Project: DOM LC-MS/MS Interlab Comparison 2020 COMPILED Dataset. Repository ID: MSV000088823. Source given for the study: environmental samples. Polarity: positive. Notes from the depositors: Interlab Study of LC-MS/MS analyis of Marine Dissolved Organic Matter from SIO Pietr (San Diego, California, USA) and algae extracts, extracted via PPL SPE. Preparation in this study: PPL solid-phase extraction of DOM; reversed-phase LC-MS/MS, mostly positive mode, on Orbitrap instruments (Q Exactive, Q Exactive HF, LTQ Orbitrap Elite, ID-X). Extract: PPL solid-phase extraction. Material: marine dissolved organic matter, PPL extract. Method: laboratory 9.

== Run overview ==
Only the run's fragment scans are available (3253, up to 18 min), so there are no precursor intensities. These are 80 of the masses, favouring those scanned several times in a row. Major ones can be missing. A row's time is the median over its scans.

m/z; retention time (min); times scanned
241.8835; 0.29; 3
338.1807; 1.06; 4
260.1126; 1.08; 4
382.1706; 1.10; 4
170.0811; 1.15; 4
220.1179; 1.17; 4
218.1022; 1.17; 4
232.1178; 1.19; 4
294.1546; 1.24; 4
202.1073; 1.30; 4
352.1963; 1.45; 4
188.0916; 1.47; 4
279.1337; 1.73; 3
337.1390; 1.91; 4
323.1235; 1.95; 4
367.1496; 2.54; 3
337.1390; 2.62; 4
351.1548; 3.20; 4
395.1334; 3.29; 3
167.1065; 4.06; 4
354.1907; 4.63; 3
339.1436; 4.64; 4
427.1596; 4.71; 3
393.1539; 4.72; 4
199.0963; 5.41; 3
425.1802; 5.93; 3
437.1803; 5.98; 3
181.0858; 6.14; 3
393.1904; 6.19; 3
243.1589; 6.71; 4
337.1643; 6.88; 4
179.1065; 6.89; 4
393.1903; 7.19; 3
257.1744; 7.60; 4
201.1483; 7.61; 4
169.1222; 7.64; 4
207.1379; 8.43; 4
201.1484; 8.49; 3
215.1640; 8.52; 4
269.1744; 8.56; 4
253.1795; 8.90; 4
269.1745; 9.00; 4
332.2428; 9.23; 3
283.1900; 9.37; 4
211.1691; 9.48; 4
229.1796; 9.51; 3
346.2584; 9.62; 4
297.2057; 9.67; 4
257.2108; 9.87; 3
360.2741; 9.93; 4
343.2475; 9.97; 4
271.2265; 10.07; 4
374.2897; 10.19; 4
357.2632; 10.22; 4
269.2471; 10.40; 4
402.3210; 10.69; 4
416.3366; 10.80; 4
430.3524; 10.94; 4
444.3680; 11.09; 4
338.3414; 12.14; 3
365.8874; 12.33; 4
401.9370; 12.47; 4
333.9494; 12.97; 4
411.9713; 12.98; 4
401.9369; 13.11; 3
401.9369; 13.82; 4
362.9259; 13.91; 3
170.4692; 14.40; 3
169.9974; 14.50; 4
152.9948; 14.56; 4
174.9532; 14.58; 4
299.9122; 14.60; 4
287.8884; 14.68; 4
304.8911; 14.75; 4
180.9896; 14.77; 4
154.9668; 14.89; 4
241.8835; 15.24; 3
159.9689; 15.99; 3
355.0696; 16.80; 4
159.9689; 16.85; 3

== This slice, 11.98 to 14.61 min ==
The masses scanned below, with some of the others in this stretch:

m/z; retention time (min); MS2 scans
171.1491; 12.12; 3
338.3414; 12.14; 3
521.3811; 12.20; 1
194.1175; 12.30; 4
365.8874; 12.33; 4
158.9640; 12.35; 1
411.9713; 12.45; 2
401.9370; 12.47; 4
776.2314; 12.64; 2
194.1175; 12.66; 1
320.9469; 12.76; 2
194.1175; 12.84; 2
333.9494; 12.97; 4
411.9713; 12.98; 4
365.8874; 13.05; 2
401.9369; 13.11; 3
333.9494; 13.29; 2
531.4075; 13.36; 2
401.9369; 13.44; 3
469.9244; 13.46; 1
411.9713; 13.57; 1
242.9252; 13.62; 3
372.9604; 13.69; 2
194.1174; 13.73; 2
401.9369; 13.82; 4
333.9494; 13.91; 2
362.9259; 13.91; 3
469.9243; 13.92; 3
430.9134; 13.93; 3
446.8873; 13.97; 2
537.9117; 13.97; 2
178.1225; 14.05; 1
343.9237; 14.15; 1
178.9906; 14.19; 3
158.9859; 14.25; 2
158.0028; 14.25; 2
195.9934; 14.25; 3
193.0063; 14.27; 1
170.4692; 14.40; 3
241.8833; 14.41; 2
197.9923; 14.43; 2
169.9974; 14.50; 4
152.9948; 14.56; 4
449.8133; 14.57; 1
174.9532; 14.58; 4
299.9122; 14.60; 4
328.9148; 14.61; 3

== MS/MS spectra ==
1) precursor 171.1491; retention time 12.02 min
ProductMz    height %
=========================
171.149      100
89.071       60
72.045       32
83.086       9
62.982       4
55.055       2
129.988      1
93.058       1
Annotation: C9H19N2O+; most likely C9H18N2O as [M+H]+. No structure assigned. Confidence 0.90.
Ranked candidates for C9H18N2O [M+H]+:
  3-Cyclohexyl-1,1-dimethylurea, CN(C)C(=O)NC1CCCCC1: 28%
  other: 72%
Annotated peaks:
  72.045 C3H6NO+ (loss of C6H13N)
  83.086 C6H11+ (loss of C3H8N2O)
  89.071 C3H9N2O+ (loss of C6H10)
  171.149 C9H19N2O+ precursor

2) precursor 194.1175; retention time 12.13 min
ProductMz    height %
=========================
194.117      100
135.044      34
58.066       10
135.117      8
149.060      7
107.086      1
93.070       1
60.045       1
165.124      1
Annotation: The ion is C11H16NO2+. Confidence 1.00.
Annotated peaks:
  58.066 C3H8N+
  135.044 C8H7O2+ (loss of C3H9N)
  135.117 C10H15+ (loss of CHNO2)
  149.060 C9H9O2+ (loss of C2H7N)
  194.117 C11H16NO2+ precursor

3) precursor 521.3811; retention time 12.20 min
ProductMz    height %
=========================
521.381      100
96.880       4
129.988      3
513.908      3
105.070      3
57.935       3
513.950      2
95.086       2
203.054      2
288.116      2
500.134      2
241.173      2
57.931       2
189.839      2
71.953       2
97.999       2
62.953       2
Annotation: The ion is C29H54NaO6+. This ion alone may not settle the call.

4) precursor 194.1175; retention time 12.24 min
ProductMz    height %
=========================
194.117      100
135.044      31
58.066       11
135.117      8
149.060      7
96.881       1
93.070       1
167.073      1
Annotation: The ion is C11H16NO2+. Confidence 1.00.
Annotated peaks:
  58.066 C3H8N+
  135.044 C8H7O2+ (loss of C3H9N)
  135.117 C10H15+ (loss of CHNO2)
  149.060 C9H9O2+ (loss of C2H7N)
  194.117 C11H16NO2+ precursor

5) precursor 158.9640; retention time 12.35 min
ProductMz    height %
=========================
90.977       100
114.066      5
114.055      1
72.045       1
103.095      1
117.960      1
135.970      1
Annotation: Likely salt cluster ion. Confidence 0.65.

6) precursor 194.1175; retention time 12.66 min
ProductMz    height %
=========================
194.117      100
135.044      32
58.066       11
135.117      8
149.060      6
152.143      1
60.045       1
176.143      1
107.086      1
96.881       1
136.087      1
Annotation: The ion is C11H16NO2+. Confidence 1.00.
Annotated peaks:
  58.066 C3H8N+
  135.044 C8H7O2+ (loss of C3H9N)
  135.117 C10H15+ (loss of CHNO2)
  149.060 C9H9O2+ (loss of C2H7N)
  194.117 C11H16NO2+ precursor

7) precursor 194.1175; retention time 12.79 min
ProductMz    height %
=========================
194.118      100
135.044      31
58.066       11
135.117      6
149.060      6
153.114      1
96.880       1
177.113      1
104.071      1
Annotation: The ion is C11H16NO2+. Confidence 1.00.
Annotated peaks:
  58.066 C3H8N+
  135.044 C8H7O2+ (loss of C3H9N)
  135.117 C10H15+ (loss of CHNO2)
  149.060 C9H9O2+ (loss of C2H7N)
  194.118 C11H16NO2+ precursor

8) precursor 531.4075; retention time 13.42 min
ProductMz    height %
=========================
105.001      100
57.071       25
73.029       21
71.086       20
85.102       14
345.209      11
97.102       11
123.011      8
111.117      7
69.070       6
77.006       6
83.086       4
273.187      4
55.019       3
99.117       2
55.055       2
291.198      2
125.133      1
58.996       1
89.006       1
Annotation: C30H58O5S, [M+H]+: CCCCCCCCCCCCOC(=O)CCSCCC(=O)OCCCCCCC(O)CCCCC or an isomer (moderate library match). Chain isomers are possible.
Annotated peaks:
  71.086 C5H11+
  73.029 C3H5O2+
  77.006 C2H5OS+
  83.086 C6H11+
  85.102 C6H13+
  89.006 C3H5OS+
  97.102 C7H13+
  99.117 C7H15+
  105.001 C3H5O2S+
  111.117 C8H15+
  123.011 C3H7O3S+
  125.133 C9H17+

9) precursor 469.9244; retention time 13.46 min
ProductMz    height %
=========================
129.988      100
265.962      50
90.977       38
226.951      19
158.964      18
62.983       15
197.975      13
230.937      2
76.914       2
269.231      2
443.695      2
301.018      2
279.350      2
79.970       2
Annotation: Likely inorganic or metal-containing ion. Confidence 0.80.

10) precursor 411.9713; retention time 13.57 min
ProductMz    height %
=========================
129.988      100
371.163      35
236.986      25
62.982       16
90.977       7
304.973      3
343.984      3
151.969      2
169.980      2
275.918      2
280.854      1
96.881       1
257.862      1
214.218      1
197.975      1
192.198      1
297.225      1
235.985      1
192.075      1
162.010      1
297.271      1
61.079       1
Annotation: Likely inorganic or metal-containing ion. Confidence 0.80.

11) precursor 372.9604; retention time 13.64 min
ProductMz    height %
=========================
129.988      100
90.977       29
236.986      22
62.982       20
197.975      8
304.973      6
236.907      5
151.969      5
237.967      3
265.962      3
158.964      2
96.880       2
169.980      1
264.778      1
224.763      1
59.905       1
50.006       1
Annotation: Likely inorganic or metal-containing ion. Confidence 0.80.

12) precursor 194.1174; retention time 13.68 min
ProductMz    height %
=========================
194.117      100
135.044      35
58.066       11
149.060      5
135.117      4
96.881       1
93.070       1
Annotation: The ion is C11H16NO2+. Confidence 1.00.
Annotated peaks:
  58.066 C3H8N+
  135.044 C8H7O2+ (loss of C3H9N)
  135.117 C10H15+ (loss of CHNO2)
  149.060 C9H9O2+ (loss of C2H7N)
  194.117 C11H16NO2+ precursor

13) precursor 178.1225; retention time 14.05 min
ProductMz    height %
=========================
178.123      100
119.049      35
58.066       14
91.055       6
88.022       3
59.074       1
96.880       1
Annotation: The ion is C11H16NO+. Confidence 1.00.
Ranked candidates for C11H16NO [M]+:
  (3-formylphenyl)methyl-trimethylazanium, C[N+](C)(C)Cc1cccc(C=O)c1: 18%
  (2-formylphenyl)methyl-trimethylazanium, C[N+](C)(C)Cc1ccccc1C=O: 18%
  trimethyl(phenacyl)azanium, C[N+](C)(C)CC(=O)c1ccccc1: 16%
  (4-formylphenyl)methyl-trimethylazanium, C[N+](C)(C)Cc1ccc(C=O)cc1: 4%
  other: 44%
Annotated peaks:
  58.066 C3H8N+
  91.055 C7H7+ (loss of C4H9NO)
  119.049 C8H7O+ (loss of C3H9N)
  178.123 C11H16NO+ precursor

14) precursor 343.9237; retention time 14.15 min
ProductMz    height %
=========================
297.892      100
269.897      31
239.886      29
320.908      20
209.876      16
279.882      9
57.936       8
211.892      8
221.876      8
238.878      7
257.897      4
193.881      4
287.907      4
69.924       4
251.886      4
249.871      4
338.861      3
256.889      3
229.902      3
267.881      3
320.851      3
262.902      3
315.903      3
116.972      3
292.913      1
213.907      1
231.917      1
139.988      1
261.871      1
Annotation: Likely inorganic or metal-containing ion. Confidence 0.80.

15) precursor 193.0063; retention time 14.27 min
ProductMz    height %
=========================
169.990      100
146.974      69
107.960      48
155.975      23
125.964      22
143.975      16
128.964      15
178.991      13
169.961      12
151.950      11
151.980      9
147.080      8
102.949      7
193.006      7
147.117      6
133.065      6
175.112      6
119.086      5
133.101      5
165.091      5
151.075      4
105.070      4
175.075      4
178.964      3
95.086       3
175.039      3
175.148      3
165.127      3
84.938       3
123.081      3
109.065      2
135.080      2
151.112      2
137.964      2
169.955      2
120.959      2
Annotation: Likely inorganic or metal-containing ion. Confidence 0.80.

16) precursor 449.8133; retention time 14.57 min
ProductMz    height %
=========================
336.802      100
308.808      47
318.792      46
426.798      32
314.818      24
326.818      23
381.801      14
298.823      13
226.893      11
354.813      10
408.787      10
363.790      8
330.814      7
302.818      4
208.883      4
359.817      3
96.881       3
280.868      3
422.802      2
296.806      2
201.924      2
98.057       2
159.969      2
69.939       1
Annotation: Likely inorganic or metal-containing ion. Confidence 0.80.

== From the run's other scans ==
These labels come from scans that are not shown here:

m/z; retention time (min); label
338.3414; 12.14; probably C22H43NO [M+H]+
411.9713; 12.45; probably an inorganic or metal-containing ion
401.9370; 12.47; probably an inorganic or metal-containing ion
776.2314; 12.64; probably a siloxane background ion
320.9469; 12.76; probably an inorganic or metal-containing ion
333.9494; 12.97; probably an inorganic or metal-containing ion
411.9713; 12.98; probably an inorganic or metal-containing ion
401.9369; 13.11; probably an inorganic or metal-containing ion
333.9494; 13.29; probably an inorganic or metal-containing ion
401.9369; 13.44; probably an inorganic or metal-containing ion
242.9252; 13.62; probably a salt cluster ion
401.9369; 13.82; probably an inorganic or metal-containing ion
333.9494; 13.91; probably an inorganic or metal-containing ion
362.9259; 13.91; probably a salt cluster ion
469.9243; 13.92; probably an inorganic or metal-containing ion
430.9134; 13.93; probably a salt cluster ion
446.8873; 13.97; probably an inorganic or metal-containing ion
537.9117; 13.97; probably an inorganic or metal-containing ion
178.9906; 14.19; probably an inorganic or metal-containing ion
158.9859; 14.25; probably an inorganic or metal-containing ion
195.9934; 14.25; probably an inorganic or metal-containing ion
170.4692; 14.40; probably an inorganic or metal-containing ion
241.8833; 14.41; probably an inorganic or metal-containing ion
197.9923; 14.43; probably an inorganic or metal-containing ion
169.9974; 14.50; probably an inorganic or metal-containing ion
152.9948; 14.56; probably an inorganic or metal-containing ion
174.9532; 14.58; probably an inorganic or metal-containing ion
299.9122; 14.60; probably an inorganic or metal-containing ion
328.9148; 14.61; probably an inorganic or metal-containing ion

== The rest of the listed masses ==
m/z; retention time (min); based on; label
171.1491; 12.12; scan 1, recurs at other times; probably C9H18N2O [M+H]+ (perhaps background, or a peak's tail)
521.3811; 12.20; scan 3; probably C29H54NaO6+
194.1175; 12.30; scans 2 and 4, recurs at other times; C11H16NO2+ (perhaps background, or a peak's tail)
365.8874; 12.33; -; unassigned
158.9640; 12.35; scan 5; probably a salt cluster ion
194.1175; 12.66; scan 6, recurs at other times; C11H16NO2+ (perhaps background, or a peak's tail)
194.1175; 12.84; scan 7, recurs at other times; C11H16NO2+ (perhaps background, or a peak's tail)
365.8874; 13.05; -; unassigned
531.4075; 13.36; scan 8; tentatively CCCCCCCCCCCCOC(=O)CCSCCC(=O)OCCCCCCC(O)CCCCC or an isomer, C30H58O5S [M+H]+, usually a lab contaminant
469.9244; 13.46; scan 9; probably an inorganic or metal-containing ion
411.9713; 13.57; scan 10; probably an inorganic or metal-containing ion
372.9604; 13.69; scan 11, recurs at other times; probably an inorganic or metal-containing ion (perhaps background, or a peak's tail)
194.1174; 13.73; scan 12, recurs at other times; C11H16NO2+ (perhaps background, or a peak's tail)
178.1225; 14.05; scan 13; C11H16NO+
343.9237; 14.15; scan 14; probably an inorganic or metal-containing ion
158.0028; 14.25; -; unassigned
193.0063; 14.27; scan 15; probably an inorganic or metal-containing ion
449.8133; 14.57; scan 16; probably an inorganic or metal-containing ion